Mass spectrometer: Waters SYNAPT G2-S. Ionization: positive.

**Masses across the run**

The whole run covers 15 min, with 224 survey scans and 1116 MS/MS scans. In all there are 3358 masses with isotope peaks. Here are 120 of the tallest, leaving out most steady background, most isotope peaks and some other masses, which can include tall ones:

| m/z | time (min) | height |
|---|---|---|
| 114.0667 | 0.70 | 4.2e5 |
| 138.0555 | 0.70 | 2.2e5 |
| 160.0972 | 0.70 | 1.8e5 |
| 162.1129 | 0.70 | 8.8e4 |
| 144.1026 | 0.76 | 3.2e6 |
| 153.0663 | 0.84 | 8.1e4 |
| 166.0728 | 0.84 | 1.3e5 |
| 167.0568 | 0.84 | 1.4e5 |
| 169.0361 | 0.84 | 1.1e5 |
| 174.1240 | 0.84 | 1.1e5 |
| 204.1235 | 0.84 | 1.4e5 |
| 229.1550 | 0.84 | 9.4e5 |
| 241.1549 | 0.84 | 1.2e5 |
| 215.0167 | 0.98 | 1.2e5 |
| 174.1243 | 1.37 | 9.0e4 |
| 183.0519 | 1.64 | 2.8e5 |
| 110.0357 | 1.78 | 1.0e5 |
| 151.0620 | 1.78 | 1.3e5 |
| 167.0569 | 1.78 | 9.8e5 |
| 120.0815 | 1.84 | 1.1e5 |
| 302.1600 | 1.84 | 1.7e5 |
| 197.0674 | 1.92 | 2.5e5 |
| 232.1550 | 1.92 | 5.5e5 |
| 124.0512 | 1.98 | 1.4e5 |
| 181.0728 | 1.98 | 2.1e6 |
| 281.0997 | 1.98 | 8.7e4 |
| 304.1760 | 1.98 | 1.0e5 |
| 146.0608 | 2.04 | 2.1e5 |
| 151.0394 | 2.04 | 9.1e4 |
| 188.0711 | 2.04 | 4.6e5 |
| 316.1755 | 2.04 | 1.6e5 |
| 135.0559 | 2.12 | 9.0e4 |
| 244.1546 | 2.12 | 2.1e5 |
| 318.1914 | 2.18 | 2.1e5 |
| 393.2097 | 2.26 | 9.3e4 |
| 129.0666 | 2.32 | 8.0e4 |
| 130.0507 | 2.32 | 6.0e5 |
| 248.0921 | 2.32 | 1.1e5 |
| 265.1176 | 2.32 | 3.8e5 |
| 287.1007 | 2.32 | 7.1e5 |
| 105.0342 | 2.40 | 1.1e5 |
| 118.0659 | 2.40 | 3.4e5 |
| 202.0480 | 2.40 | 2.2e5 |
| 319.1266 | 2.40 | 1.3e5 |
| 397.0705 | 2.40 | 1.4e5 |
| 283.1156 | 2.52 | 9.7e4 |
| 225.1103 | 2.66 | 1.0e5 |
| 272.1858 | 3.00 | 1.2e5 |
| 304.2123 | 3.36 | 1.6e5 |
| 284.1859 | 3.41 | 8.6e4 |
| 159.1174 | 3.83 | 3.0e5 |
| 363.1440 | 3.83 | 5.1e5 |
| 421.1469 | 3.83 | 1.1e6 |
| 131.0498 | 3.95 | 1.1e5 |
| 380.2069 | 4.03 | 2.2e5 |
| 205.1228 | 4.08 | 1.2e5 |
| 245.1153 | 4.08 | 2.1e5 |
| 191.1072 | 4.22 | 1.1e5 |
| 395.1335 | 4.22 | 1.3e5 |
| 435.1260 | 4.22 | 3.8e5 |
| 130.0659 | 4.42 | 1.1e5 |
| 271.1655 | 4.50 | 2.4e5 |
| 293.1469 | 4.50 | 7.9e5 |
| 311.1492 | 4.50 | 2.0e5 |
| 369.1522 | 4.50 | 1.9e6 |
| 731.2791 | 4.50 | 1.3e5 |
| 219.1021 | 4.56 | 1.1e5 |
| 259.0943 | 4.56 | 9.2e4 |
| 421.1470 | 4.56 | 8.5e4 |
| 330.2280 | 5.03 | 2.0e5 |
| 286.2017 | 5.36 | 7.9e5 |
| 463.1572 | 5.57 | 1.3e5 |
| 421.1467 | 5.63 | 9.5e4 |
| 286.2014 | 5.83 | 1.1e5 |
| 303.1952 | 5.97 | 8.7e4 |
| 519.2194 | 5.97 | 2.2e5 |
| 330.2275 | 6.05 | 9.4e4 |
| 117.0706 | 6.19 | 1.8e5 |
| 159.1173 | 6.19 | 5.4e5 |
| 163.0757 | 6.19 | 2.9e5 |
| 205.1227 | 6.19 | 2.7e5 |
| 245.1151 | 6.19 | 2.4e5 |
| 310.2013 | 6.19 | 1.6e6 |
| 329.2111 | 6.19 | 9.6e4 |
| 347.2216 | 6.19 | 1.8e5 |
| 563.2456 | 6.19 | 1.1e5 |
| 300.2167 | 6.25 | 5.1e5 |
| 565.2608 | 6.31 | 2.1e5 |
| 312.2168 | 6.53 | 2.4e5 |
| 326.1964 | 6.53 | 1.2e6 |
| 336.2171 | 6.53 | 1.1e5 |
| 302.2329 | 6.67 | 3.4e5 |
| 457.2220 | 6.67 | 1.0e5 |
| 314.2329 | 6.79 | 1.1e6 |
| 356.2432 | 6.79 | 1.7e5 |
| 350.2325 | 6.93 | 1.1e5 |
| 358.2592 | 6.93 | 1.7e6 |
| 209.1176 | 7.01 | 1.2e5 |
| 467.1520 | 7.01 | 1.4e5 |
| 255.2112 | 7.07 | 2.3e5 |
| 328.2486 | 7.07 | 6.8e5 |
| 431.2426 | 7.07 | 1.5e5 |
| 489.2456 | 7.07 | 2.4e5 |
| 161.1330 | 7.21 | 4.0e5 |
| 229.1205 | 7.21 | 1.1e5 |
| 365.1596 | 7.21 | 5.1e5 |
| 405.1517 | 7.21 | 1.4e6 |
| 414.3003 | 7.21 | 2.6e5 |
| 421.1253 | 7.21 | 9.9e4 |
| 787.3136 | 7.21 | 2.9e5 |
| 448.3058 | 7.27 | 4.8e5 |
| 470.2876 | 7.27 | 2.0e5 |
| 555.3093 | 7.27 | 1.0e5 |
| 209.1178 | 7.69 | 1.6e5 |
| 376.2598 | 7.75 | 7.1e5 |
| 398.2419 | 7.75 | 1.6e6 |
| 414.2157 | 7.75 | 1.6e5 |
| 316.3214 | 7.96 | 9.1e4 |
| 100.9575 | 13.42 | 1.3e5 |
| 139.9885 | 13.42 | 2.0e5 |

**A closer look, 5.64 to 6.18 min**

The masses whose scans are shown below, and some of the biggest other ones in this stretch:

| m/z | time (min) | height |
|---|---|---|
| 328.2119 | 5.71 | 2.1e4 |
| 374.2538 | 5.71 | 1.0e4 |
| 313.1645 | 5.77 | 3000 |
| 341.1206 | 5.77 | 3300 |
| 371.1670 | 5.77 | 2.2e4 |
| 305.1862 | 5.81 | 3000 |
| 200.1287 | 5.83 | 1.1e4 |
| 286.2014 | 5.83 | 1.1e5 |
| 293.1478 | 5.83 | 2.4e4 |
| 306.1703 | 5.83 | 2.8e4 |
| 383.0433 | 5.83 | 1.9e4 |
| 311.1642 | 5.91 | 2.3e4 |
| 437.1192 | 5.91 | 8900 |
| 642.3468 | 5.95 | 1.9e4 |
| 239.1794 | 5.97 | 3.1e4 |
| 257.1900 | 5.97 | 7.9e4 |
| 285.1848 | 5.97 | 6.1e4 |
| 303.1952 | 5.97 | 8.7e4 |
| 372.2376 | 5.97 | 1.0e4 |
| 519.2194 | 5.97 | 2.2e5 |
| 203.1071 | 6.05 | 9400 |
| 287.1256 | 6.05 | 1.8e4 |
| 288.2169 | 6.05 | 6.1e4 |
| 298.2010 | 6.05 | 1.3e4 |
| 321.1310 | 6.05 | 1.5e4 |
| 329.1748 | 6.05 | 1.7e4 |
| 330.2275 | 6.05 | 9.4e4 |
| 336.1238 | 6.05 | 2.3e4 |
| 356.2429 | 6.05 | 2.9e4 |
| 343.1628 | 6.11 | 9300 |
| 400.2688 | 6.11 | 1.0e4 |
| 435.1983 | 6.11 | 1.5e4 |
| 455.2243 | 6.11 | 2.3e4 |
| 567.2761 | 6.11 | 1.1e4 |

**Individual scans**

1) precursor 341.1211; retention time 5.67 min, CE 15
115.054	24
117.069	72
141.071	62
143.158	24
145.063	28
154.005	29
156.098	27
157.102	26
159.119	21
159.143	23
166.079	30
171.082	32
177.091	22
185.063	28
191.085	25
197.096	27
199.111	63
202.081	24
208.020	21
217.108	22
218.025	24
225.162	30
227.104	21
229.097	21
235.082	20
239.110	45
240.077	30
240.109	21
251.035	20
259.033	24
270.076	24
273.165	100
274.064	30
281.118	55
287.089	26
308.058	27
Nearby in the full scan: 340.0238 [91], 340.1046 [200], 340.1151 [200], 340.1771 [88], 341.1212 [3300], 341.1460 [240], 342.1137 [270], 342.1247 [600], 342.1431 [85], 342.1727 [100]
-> Neutral losses: 3 H2O to 287.089. Fragments with one fitting formula: 157.102 C12H13+, 141.071 C11H9+, 115.054 C9H7+.

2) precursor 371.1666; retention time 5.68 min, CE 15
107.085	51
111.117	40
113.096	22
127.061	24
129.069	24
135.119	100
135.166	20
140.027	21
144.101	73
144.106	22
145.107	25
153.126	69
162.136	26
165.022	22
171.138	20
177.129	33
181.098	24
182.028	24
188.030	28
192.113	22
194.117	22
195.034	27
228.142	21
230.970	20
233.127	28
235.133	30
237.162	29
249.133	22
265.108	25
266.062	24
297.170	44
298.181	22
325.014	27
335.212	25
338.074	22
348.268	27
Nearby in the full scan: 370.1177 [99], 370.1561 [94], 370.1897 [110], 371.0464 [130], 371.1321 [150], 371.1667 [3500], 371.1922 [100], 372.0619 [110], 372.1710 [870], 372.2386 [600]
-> Composition C16H28NaO8+; not identified further. A better scan would help confirm this. Much of the strong signal is not assigned to this ion.

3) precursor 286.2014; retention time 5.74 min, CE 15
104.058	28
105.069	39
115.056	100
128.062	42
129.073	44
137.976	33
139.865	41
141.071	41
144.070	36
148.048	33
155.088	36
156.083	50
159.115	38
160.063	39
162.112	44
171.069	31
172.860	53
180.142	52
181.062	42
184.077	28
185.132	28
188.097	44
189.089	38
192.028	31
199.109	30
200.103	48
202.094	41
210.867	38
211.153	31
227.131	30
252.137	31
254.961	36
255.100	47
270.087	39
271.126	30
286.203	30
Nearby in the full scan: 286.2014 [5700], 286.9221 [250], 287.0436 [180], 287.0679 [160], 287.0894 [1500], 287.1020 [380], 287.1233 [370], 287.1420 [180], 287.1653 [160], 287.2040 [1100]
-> Tentative composition C15H28NO4+. A better scan would help confirm this. Much of the strong signal is not assigned to this ion.

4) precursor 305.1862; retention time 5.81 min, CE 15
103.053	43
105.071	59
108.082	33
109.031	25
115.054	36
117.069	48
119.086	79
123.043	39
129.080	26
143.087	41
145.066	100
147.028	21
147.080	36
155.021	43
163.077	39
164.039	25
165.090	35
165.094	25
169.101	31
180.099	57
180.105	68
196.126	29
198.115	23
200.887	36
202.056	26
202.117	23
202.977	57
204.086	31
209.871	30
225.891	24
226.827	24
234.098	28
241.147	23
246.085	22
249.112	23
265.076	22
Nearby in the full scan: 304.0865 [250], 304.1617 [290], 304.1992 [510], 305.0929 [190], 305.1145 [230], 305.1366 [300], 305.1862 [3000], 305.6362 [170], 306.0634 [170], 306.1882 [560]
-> Composition C17H25N2O3+; not identified further. A better scan would help confirm this. Much of the strong signal is not assigned to this ion.

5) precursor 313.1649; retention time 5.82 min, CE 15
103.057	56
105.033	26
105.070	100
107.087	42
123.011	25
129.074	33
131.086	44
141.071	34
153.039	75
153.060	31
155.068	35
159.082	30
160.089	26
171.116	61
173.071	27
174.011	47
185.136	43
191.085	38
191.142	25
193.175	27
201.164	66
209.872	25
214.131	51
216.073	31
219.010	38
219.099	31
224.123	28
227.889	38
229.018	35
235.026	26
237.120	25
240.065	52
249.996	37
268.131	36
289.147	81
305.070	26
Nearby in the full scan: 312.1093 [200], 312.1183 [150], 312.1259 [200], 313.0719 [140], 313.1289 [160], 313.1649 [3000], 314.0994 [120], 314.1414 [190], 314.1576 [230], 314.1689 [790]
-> Tentative composition C16H25O6+. This ion alone may not settle the call. Much of the strong signal is not assigned to this ion.

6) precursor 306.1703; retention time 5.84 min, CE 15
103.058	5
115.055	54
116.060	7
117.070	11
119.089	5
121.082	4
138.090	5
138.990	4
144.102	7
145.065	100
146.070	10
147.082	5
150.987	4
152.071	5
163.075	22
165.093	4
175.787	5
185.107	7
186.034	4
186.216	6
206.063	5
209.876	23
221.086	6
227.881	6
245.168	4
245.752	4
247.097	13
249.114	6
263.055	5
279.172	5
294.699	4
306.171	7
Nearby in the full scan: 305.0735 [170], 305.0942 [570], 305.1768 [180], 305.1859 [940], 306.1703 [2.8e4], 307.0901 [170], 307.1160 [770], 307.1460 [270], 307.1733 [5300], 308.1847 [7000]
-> Composition C17H24NO4+; not identified further. Estimated probability 0.99.
Peak formulas, by exact mass:
306.171 = precursor
249.114 = C14H17O4+ loss of C3H7N
247.097 = C14H15O4+ loss of C3H9N
163.075 = C10H11O2+ loss of C7H13NO2
152.071 = C8H10NO2+ loss of C9H14O2
145.065 = C10H9O+ loss of C7H15NO3
144.102 = C7H14NO2+ loss of C10H10O2
117.070 = C9H9+ loss of C8H15NO4
115.055 = C9H7+ loss of C8H17NO4

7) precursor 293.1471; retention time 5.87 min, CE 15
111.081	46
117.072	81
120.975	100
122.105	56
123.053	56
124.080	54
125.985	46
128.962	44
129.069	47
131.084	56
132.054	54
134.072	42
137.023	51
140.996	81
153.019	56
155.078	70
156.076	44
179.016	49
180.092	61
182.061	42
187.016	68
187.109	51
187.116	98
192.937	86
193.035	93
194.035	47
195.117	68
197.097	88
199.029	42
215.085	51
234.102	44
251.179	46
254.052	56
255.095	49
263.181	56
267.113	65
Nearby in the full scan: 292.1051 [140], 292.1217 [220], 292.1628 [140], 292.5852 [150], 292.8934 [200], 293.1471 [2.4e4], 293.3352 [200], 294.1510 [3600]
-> Composition C13H22N2NaO4+; not identified further. A better scan would help confirm this. Much of the strong signal is not assigned to this ion.

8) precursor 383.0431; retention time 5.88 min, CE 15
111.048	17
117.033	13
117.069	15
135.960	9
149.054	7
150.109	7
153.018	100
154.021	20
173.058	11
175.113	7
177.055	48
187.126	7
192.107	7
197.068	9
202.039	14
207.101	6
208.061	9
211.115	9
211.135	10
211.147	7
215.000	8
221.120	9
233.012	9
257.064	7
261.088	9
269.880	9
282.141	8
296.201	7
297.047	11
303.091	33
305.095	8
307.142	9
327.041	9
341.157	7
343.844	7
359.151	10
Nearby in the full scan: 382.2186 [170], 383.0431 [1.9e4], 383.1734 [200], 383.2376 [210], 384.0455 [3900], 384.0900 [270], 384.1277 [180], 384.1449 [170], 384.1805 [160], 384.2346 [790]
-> Tentative composition C16H15O9S+. Estimated probability 0.60.
Possible structures for C16H14O9S [M+H]+ (probability):
hesperetin 3'-O-sulfate, COc1ccc(C2CC(=O)c3c(O)cc(O)cc3O2)cc1OS(=O)(=O)O 18%
Hesperetin 7-sulfate, COc1ccc(C2CC(=O)c3c(O)cc(OS(=O)(=O)O)cc3O2)cc1O 13%
Hesperetin 5-sulfate, COc1ccc(C2CC(=O)c3c(cc(O)cc3OS(=O)(=O)O)O2)cc1O 4%
not listed 65%
Peak formulas, by exact mass:
233.012 = C8H9O6S+ loss of C8H6O3
215.000 = C8H7O5S+ loss of C8H8O4
177.055 = C10H9O3+
173.058 = C11H9O2+
153.018 = C7H5O4+
117.069 = C9H9+
117.033 = C8H5O+

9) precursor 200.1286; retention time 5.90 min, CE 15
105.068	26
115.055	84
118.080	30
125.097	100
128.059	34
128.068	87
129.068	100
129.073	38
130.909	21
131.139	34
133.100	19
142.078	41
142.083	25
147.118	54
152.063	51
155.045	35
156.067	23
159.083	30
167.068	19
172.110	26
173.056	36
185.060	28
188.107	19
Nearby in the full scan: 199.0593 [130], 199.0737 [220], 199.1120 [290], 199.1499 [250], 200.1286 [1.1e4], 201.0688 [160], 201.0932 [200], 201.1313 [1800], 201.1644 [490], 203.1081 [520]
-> Tentative composition C10H18NO3+. Much of the strong signal is not assigned to this ion.

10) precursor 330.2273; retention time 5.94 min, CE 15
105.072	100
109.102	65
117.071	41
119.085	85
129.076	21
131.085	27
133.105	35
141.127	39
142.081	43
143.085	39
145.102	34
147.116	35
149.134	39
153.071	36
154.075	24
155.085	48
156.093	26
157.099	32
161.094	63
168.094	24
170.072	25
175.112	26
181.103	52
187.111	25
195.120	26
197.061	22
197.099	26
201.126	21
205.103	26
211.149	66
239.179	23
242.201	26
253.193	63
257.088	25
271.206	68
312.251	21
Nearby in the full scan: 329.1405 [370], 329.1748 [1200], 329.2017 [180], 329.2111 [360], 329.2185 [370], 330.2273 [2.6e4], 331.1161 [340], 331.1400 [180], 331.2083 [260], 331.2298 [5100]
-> Tentative composition C17H32NO5+. A better scan would help confirm this. Much of the strong signal is not assigned to this ion.

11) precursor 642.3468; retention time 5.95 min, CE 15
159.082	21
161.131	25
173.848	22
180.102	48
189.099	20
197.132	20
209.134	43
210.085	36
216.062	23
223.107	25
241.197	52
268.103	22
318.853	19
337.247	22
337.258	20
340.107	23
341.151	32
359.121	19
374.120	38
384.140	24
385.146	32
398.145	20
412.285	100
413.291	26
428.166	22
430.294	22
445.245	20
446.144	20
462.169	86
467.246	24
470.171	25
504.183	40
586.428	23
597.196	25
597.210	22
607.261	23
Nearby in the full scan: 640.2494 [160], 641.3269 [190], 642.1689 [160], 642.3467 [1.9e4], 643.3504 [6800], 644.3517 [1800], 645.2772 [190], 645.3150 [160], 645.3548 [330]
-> Tentatively CC(CCC(=O)NCC(=O)O)C1CCC2C3C(O)CC4CC(OC5OC(C(=O)O)C(O)C(O)C5O)CCC4(C)C3CC(O)C12C or a related isomer (C32H51NO12, [M+H]+). Estimated probability 0.52. Likely class: Steroids and steroid derivatives. A better scan would help confirm this.
Possible structures for C32H51NO12 [M+H]+ (probability):
CC(CCC(=O)NCC(=O)O)C1CCC2C3C(O)CC4CC(OC5OC(C(=O)O)C(O)C(O)C5O)CCC4(C)C3CC(O)C12C 37%
CC(CCC(=O)NCC(=O)O)C1CCC2C3C(O)CC4CC(O)CCC4(C)C3CC(OC3OC(C(=O)O)C(O)C(O)C3O)C12C (in silico) 4%
CC(CCC(=O)NCC(=O)O)C1CCC2C3CCC4CC(OC5OC(C(=O)O)C(O)C(O)C5O)CC(O)C4(C)C3CC(O)C12C 4%
not listed 55%
Peak formulas, by exact mass:
467.246 = C21H39O11+ loss of C11H13NO
445.245 = C22H37O9+ loss of C10H15NO3
430.294 = C26H40NO4+
412.285 = C26H38NO3+
398.145 = C18H24NO9+
337.258 = C17H37O6+
268.103 = C9H18NO8+
241.197 = C18H25+
209.134 = C16H17+
197.132 = C15H17+
180.102 = C10H14NO2+
159.082 = C11H11O+

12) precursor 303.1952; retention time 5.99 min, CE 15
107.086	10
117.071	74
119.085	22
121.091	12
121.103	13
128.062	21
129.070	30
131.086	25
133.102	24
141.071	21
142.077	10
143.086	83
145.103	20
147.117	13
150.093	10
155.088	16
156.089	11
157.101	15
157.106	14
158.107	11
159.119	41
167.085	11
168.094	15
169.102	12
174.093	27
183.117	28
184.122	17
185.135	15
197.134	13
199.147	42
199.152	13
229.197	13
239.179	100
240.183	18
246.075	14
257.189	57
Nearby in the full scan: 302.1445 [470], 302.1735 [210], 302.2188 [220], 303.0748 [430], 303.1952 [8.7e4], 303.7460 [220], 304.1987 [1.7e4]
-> Composition C19H27O3+; not identified further. Estimated probability 1.00.
Peak formulas, by exact mass:
257.189 = C18H25O+ loss of CH2O2
239.179 = C18H23+ loss of CH2O2 + H2O
229.197 = C17H25+ loss of C2H2O3
199.147 = C15H19+ loss of C4H8O3
197.134 = C15H17+ loss of C4H10O3
183.117 = C14H15+ loss of C5H12O3
169.102 = C13H13+ loss of C6H14O3
157.101 = C12H13+ loss of C7H14O3
147.117 = C11H15+ loss of C8H12O3
143.086 = C11H11+ loss of C8H16O3
141.071 = C11H9+ loss of C8H18O3
133.102 = C10H13+ loss of C9H14O3
131.086 = C10H11+ loss of C9H16O3
129.070 = C10H9+ loss of C9H18O3
121.103 = C9H13+ loss of C10H14O3
119.085 = C9H11+ loss of C10H16O3
117.071 = C9H9+ loss of C10H18O3
107.086 = C8H11+ loss of C11H16O3

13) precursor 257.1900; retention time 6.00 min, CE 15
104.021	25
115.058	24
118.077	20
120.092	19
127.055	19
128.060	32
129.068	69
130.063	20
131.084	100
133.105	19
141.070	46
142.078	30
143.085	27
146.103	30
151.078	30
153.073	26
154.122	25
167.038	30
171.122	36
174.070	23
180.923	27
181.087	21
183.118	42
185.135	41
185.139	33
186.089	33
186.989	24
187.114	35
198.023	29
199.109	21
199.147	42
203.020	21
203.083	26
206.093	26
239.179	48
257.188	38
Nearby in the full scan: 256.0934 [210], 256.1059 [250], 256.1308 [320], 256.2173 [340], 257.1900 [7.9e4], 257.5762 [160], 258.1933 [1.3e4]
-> Comes out with scan 12, which has this ion among its fragments, so it may be a piece broken off in the ion source. Without that clue: Composition C18H25O+; not identified further. Much of the strong signal is not assigned to this ion.

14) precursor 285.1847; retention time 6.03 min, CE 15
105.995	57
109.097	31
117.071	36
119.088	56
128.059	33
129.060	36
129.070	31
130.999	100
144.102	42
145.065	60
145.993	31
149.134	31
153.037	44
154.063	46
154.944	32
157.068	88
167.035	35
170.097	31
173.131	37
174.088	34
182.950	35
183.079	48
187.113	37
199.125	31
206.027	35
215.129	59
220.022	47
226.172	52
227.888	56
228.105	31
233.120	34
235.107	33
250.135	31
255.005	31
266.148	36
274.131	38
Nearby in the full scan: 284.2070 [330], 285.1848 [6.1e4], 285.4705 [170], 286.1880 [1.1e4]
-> Tentative composition C19H25O2+. A better scan would help confirm this. Much of the strong signal is not assigned to this ion.

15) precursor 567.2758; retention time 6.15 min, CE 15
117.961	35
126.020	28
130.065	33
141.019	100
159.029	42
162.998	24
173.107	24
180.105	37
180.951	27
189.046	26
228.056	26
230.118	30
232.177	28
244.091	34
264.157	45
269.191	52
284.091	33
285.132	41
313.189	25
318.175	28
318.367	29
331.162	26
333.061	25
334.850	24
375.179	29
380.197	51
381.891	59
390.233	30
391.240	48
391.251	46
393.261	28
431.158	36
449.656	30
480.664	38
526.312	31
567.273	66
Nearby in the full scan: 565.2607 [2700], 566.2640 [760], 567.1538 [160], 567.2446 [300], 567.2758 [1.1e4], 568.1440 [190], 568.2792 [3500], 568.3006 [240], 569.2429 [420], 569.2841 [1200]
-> Fragments with one fitting formula: 130.065 C9H8N+, 126.020 C5H4NO3+. Possible markers: 130.065 (indole methylene).

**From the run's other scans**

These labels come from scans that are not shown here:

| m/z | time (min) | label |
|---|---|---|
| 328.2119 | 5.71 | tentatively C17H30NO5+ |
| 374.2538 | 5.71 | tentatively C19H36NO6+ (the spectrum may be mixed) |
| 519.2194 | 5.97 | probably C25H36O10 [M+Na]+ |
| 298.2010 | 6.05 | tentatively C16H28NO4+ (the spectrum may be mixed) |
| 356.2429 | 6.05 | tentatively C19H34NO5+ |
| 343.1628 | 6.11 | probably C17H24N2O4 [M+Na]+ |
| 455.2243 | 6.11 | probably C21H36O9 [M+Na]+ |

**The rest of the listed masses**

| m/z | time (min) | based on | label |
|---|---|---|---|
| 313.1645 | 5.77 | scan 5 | tentatively C16H25O6+ (the spectrum may be mixed) |
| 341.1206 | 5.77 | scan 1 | unknown |
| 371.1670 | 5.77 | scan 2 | probably C16H28NaO8+ (the spectrum may be mixed) |
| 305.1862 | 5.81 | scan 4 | probably C17H25N2O3+ (the spectrum may be mixed) |
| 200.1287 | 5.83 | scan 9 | tentatively C10H18NO3+ (the spectrum may be mixed) |
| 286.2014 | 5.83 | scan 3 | tentatively C15H28NO4+ (the spectrum may be mixed) |
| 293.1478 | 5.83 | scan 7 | probably C13H22N2NaO4+ (the spectrum may be mixed) |
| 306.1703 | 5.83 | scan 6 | C17H24NO4+ |
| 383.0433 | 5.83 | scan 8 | tentatively C16H15O9S+ |
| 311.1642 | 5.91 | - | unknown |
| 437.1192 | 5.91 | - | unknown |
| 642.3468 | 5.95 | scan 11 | tentatively CC(CCC(=O)NCC(=O)O)C1CCC2C3C(O)CC4CC(OC5OC(C(=O)O)C(O)C(O)C5O)CCC4(C)C3CC(O)C12C or an isomer, C32H51NO12 [M+H]+ |
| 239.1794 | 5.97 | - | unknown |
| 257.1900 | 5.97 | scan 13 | probably C18H25O+ (the spectrum may be mixed) |
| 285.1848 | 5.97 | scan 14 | tentatively C19H25O2+ (the spectrum may be mixed) |
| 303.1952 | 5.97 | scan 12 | C19H27O3+ |
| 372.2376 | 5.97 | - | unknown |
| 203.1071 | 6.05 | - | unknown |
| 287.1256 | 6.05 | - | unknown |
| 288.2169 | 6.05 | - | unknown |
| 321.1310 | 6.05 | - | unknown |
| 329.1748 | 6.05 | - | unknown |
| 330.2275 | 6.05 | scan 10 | tentatively C17H32NO5+ (the spectrum may be mixed) |
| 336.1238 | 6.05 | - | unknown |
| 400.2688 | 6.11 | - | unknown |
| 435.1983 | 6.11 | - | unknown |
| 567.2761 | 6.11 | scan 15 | unknown |